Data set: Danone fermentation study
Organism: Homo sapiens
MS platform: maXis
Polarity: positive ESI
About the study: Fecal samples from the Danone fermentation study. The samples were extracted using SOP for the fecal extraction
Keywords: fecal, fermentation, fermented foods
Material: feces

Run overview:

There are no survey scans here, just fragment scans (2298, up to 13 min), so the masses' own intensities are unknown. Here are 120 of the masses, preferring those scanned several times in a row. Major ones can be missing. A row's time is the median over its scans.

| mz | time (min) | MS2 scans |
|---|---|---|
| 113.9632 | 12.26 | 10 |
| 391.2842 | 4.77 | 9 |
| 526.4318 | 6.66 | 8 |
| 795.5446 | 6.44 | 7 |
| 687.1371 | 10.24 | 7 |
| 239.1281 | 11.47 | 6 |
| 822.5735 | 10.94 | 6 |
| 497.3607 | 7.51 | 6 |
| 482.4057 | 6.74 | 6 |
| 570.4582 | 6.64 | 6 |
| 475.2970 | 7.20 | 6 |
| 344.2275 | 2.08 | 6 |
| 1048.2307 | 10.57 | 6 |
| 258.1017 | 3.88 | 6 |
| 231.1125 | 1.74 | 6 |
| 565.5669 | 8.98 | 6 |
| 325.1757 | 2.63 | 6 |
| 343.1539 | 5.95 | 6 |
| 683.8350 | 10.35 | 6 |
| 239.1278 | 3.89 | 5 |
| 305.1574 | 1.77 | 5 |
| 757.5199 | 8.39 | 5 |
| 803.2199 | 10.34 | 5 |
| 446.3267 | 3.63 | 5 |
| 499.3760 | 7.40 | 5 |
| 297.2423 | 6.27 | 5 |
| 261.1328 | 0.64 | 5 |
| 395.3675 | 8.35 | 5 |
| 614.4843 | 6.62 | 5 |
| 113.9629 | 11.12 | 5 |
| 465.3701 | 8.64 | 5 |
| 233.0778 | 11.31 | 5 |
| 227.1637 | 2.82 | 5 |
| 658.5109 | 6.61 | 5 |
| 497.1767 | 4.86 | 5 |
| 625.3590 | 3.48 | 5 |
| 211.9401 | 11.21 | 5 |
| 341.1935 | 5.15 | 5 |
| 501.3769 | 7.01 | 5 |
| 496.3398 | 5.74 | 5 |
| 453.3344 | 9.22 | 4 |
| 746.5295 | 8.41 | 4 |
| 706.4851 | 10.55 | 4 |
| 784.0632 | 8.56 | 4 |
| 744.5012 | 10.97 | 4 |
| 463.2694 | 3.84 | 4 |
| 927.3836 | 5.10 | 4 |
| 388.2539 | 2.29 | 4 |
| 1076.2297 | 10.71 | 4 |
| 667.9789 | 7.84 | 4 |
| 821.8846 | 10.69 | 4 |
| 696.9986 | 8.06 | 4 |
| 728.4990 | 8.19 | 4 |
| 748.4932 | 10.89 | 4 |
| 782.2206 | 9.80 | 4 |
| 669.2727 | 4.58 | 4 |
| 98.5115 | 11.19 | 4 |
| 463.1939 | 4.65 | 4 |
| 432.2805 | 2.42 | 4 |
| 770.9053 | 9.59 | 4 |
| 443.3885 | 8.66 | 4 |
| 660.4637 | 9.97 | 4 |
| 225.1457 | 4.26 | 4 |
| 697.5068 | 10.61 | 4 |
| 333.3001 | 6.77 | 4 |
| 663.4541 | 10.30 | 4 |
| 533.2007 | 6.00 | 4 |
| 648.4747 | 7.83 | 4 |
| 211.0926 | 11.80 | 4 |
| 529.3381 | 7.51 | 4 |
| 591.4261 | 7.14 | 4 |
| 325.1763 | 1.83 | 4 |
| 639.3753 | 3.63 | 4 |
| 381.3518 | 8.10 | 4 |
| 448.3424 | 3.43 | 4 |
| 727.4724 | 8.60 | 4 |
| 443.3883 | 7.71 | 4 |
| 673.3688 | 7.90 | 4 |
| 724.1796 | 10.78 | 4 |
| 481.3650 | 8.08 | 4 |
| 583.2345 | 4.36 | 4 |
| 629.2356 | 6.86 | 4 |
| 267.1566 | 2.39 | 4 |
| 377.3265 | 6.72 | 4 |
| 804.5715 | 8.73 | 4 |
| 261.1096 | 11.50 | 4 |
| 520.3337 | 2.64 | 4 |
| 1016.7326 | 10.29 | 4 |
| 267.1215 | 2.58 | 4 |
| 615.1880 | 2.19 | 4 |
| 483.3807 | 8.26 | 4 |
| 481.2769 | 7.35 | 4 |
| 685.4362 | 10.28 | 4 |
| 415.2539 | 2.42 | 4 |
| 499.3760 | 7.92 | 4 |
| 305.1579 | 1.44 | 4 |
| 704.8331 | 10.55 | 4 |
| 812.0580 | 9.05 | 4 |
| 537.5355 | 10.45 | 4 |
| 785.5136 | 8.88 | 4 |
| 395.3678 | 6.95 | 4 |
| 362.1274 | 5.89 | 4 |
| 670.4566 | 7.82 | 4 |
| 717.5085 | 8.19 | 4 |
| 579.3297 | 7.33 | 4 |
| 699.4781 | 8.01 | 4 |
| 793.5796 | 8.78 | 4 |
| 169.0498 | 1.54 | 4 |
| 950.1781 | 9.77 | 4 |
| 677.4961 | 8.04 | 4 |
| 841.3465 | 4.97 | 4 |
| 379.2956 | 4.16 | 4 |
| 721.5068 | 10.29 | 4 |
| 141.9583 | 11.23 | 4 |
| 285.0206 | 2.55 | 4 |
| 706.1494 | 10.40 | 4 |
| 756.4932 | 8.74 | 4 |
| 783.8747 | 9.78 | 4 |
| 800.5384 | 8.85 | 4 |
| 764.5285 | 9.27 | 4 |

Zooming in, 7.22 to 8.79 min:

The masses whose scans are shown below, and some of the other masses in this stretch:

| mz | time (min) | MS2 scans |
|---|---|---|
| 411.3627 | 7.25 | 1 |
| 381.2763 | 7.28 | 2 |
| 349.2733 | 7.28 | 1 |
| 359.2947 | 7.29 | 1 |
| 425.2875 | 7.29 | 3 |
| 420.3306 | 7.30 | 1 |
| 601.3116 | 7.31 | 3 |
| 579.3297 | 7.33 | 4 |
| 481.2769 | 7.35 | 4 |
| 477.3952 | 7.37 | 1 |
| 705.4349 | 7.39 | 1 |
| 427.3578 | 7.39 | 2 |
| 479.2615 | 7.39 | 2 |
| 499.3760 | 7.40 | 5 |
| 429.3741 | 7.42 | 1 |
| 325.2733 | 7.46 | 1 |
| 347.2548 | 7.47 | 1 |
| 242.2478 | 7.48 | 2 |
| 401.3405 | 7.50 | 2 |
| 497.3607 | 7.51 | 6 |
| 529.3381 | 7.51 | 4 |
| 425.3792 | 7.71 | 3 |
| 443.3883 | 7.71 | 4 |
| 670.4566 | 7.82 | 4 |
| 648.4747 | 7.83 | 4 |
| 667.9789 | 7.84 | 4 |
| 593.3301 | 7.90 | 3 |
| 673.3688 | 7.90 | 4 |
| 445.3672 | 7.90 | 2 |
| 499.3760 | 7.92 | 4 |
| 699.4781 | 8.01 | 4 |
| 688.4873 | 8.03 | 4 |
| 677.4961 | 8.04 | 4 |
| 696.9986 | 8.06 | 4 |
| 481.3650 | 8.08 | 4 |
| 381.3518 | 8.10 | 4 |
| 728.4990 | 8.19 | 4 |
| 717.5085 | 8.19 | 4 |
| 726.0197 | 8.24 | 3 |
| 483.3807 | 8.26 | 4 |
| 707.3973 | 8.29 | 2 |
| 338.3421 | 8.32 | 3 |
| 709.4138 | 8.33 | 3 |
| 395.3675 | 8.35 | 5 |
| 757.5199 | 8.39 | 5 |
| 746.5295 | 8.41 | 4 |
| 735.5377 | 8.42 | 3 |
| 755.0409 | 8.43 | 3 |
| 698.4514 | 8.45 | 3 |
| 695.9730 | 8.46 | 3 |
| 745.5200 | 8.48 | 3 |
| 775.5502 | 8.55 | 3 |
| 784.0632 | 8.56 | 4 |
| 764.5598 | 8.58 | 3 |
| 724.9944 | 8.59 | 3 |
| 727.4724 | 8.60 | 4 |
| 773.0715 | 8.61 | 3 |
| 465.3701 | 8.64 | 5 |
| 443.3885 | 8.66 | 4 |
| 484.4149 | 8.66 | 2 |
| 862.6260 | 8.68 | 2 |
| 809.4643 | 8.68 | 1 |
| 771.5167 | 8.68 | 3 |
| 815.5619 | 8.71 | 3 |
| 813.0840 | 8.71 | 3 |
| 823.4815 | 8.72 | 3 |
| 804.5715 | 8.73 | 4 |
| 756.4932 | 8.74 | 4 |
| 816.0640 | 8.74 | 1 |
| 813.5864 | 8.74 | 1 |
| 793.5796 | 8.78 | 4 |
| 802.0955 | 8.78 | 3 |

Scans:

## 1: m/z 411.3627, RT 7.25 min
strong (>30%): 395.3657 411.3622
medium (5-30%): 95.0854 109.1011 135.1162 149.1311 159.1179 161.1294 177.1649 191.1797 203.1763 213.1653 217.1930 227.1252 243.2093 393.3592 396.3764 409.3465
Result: Ion formula probably C29H47O+.

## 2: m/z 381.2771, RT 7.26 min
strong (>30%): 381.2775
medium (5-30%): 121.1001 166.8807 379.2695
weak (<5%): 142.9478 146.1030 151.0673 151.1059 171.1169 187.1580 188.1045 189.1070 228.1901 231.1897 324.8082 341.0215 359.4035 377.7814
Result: Ion formula probably C24H38NaO2+. Another ion of the same compound would help confirm this.

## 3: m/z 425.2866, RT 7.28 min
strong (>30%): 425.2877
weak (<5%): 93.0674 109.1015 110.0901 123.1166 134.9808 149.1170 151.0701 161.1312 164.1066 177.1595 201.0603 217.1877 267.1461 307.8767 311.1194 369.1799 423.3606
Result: Ion formula probably C22H42NaO6+. A better scan would help confirm this.

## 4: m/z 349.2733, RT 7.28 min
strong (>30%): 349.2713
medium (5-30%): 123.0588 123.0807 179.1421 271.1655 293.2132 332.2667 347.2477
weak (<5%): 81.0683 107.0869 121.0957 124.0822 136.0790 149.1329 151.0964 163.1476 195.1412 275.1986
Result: Ion formula probably C22H37O3+.

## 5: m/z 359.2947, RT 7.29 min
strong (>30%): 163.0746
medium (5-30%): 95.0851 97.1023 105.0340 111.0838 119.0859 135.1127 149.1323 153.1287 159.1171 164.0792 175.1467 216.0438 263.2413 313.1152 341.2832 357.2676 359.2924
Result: Ion formula probably C24H39O2+.
Annotated peaks: m/z 95.0851 C7H11+; m/z 105.0340 C7H5O+; m/z 119.0859 C9H11+; m/z 149.1323 C11H17+; m/z 159.1171 C12H15+; m/z 163.0746 C10H11O2+ (C14H28 lost); m/z 175.1467 C13H19+ (C11H20O2 lost); m/z 341.2832 C24H37O+ (H2O lost); m/z 359.2924 C24H39O2+ (precursor)

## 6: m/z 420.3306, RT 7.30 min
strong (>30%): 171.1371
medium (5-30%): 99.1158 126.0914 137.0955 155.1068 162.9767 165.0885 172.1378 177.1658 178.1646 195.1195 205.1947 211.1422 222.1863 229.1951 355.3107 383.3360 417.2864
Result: Tentatively Triethylene glycol bis(2-ethylhexanoate), CCCCC(CC)C(=O)OCCOCCOCCOC(=O)C(CC)CCCC or a related isomer (C22H42O6, [M+NH4]+). A better scan would help confirm this.
Annotated peaks: m/z 99.1158 C7H15+; m/z 137.0955 C9H13O+; m/z 155.1068 C9H15O2+; m/z 171.1371 C10H19O2+; m/z 205.1947 C15H25+; m/z 229.1951 C17H25+
Candidates for C22H42O6 [M+NH4]+, with the chance of each: Triethylene glycol bis(2-ethylhexanoate), CCCCC(CC)C(=O)OCCOCCOCCOC(=O)C(CC)CCCC, p=0.11; other, p=0.89

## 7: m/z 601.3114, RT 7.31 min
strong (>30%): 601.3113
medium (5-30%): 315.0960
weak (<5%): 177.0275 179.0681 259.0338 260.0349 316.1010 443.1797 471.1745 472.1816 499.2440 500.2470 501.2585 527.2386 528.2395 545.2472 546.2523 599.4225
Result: C28H51NaO10P+; most likely C28H51O10P as [M+Na]+. No structure assigned.
Annotated peaks: m/z 177.0275 C4H11NaO4P+; m/z 179.0681 C8H12NaO3+; m/z 259.0338 C8H13NaO6P+; m/z 315.0960 C12H21NaO6P+; m/z 443.1797 C19H33NaO8P+ (C9H18O2 lost); m/z 471.1745 C20H33NaO9P+ (C8H18O lost); m/z 499.2440 C25H40O8P+; m/z 545.2472 C24H43NaO10P+ (C4H8 lost); m/z 601.3113 C28H51NaO10P+ (precursor)

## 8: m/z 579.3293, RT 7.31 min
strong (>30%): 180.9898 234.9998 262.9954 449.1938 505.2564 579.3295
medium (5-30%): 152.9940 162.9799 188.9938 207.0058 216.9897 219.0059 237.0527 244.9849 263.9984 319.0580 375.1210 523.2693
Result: Comes out with scan 7, and the two masses fit one molecule, C28H51O10P, as [M+Na]+ there and [M+H]+ here. The ion is then C28H52O10P+.

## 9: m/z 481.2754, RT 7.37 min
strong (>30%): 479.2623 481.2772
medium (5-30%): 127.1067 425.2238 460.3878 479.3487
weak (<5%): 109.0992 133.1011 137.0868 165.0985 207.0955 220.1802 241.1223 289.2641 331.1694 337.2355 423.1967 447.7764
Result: Ion formula probably C24H42NaO8+. Another ion of the same compound would help confirm this.

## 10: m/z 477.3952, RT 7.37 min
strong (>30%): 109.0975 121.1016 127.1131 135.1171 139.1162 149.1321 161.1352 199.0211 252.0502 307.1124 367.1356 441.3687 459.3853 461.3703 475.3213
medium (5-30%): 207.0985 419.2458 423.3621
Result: Losses from the precursor: 3 H2O to 423.3621. Small ions: 149.1321 C11H17+.

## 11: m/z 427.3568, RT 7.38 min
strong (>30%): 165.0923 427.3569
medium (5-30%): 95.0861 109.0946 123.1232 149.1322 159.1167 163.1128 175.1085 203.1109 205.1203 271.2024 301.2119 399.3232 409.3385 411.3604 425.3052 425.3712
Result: C29H47O2+; most likely C29H46O2 as [M+H]+. No structure assigned.

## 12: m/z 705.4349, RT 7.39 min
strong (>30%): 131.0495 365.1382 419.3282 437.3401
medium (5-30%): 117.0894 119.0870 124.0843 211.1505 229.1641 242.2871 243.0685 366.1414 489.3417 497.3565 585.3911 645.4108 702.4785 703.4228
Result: Ion formula probably C43H61O8+.

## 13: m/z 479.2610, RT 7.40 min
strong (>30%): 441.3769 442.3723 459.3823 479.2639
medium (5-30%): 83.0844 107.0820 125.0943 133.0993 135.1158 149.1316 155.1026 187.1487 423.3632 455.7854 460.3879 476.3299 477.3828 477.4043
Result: Small ions: 149.1316 C11H17+.

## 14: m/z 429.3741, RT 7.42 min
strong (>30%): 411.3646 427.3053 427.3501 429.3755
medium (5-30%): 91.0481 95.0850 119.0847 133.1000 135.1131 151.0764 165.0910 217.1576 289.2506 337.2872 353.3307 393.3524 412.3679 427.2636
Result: Losses from the precursor: 2 H2O to 393.3524. Small ions: 165.0910 C10H13O2+, 119.0847 C9H11+, 95.0850 C7H11+.

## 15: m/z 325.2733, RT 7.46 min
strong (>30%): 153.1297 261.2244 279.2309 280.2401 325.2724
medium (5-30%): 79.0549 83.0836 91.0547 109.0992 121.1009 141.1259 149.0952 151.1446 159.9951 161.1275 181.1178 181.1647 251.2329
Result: Ion formula C20H37O3+; adduct and structure open.

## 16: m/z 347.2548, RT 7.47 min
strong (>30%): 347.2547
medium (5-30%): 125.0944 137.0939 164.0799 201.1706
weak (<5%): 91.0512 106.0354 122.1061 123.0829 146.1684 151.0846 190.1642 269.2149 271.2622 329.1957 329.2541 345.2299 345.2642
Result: Ion formula probably C20H36NaO3+. Another ion of the same compound would help confirm this.

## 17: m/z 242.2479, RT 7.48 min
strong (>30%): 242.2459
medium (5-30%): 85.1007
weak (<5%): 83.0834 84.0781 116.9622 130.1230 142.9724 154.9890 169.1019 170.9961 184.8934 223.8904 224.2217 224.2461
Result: Ion formula probably C15H32NO+.

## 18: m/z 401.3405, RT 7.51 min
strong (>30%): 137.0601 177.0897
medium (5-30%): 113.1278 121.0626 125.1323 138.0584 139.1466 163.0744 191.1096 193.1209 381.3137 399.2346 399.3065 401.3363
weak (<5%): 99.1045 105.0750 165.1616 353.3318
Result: C27H45O2+; most likely C27H44O2 as [M+H]+. No structure assigned.
Annotated peaks: m/z 125.1323 C9H17+; m/z 137.0601 C8H9O2+; m/z 163.0744 C10H11O2+; m/z 177.0897 C11H13O2+; m/z 193.1209 C12H17O2+; m/z 401.3363 C27H45O2+ (precursor)
Candidates for C27H44O2 [M+H]+, with the chance of each: 2,8-dimethyl-2-(4,8,12-trimethyltridecyl)chromen-6-ol, Cc1cc(O)cc2c1OC(C)(CCCC(C)CCCC(C)CCCC(C)C)C=C2, p=0.20; CC(=CCCC1(C)CCc2cc(O)cc(C)c2O1)CCCC(C)CCCC(C)C, p=0.18; CC(=CCCC(C)CCCC1(C)CCc2cc(O)cc(C)c2O1)CCCC(C)C, p=0.18; CC(C)=CCCC(C)CCCC(C)CCCC1(C)CCc2cc(O)cc(C)c2O1, p=0.06; other, p=0.38

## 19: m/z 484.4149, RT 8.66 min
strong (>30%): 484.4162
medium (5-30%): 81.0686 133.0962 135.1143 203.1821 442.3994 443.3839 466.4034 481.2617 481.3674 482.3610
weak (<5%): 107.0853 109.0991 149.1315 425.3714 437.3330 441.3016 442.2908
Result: Ion formula C32H54NO2+; adduct and structure open. Another ion of the same compound would help confirm this.

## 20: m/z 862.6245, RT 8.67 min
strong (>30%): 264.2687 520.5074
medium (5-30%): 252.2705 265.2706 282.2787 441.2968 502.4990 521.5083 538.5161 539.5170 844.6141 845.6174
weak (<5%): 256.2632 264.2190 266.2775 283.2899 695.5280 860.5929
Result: A weak lead: Hex2Cer 34:1;O2, C46H87NO13, [M+H]+.
Annotated peaks: m/z 264.2687 C18H34N+; m/z 282.2787 C18H36NO+; m/z 520.5074 C34H66NO2+; m/z 844.6141 C46H86NO12+ (H2O lost); m/z 845.6174 C46H87NO12+•

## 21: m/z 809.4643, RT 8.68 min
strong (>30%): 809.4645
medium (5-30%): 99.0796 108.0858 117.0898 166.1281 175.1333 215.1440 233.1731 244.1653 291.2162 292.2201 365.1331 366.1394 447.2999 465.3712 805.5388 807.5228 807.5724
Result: Ion formula probably C43H69O14+. A better scan would help confirm this.

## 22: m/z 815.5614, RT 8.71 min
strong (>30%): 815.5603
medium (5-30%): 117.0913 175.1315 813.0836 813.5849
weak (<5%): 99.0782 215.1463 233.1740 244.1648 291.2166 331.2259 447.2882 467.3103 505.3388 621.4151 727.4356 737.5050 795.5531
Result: Ion formula probably C42H82NNaO10P+. The selected precursor is its M+1 isotope peak.

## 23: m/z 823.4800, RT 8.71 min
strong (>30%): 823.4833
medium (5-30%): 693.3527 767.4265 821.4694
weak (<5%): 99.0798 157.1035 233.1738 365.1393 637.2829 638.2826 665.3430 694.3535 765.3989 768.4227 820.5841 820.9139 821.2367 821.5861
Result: Ion formula probably C42H72NaO14+. A better scan would help confirm this.

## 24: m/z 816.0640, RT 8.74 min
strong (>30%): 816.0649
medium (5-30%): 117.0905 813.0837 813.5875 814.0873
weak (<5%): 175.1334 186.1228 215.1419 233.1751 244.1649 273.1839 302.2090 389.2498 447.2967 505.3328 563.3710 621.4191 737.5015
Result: Small ions: 117.0905 C6H13O2+.

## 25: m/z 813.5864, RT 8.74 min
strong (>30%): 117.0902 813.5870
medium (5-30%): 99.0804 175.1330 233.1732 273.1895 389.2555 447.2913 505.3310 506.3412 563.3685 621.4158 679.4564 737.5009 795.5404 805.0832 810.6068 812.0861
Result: Small ions: 117.0902 C6H13O2+, 99.0804 C6H11O+.

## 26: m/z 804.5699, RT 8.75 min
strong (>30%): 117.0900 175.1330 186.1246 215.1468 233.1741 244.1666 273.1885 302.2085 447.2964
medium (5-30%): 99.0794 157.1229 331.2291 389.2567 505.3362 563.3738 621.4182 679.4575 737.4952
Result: Unknown.

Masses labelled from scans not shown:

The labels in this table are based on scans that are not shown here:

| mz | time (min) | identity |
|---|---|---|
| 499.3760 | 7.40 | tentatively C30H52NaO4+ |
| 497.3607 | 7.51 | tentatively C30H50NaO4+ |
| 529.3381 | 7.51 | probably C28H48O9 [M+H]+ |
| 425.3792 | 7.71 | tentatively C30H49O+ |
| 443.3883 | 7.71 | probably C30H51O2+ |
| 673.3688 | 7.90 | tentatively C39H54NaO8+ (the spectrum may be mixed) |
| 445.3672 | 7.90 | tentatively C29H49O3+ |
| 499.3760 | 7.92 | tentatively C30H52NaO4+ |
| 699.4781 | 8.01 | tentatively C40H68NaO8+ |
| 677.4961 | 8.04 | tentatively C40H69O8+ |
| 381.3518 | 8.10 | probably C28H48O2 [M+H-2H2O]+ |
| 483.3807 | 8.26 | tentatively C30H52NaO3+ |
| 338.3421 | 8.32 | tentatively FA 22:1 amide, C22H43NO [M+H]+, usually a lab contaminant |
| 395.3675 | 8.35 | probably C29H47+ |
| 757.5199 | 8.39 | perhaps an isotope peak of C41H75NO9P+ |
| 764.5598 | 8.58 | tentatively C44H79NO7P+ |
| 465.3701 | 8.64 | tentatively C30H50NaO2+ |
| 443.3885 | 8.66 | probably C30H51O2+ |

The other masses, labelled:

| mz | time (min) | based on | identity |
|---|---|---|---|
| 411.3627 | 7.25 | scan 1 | tentatively C29H47O+ |
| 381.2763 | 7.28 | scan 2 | tentatively C24H38NaO2+ |
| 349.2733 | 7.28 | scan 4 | tentatively C22H37O3+ |
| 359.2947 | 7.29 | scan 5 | tentatively C24H39O2+ |
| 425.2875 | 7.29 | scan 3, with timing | probably [M+Na]+ of the molecule that gives 420.3306 (tentatively Triethylene glycol bis(2-ethylhexanoate) or an isomer), usually a lab contaminant |
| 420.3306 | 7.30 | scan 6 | tentatively Triethylene glycol bis(2-ethylhexanoate) or an isomer, C22H42O6 [M+NH4]+, usually a lab contaminant |
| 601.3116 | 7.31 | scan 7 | probably C28H51O10P [M+Na]+ |
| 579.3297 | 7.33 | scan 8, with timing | probably [M+H]+ of the molecule that gives 601.3116 (C28H51O10P) |
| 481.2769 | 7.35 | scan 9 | tentatively C24H42NaO8+ |
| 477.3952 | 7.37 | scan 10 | unknown |
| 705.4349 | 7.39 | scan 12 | tentatively C43H61O8+ |
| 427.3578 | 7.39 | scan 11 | probably C29H46O2 [M+H]+ |
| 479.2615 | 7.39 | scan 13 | unknown |
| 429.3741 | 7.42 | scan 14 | unknown |
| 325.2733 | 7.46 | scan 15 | probably C20H37O3+ |
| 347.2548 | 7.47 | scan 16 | tentatively C20H36NaO3+ |
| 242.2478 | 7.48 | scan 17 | tentatively C15H32NO+ |
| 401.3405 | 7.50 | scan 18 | probably C27H44O2 [M+H]+ |
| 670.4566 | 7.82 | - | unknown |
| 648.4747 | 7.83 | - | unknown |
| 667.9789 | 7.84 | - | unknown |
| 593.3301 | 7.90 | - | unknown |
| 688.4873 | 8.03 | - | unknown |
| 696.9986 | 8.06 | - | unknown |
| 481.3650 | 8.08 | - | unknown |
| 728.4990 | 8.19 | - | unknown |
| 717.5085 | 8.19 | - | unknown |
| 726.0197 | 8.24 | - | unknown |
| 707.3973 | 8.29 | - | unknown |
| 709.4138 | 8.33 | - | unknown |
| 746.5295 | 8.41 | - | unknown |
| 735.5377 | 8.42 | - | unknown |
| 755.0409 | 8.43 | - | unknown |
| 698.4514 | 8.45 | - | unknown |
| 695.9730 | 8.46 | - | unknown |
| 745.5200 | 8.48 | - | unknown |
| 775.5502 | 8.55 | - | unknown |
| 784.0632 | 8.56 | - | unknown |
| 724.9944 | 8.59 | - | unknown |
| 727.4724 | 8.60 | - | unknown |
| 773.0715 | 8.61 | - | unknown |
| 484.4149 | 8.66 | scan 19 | probably C32H54NO2+ |
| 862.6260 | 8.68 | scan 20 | tentatively Hex2Cer 34:1;O2, C46H87NO13 [M+H]+ |
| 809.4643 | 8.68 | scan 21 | tentatively C43H69O14+ |
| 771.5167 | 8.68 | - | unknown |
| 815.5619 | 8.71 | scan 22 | perhaps an isotope peak of C42H82NNaO10P+ |
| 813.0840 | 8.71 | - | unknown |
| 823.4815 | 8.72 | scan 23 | tentatively C42H72NaO14+ |
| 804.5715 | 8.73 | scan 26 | unknown |
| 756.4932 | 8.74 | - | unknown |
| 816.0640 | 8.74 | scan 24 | unknown |
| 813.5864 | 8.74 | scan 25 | unknown |
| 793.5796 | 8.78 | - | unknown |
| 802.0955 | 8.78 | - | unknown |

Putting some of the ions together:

- At 7.30 min, 2 masses probably come from one molecule, tentatively Triethylene glycol bis(2-ethylhexanoate) or an isomer (C22H42O6), usually a lab contaminant: 420.3306 [M+NH4]+ and 425.2875 [M+Na]+.
- At 7.31 min, 2 masses probably come from one molecule, C28H51O10P: 601.3116 [M+Na]+ and 579.3297 [M+H]+.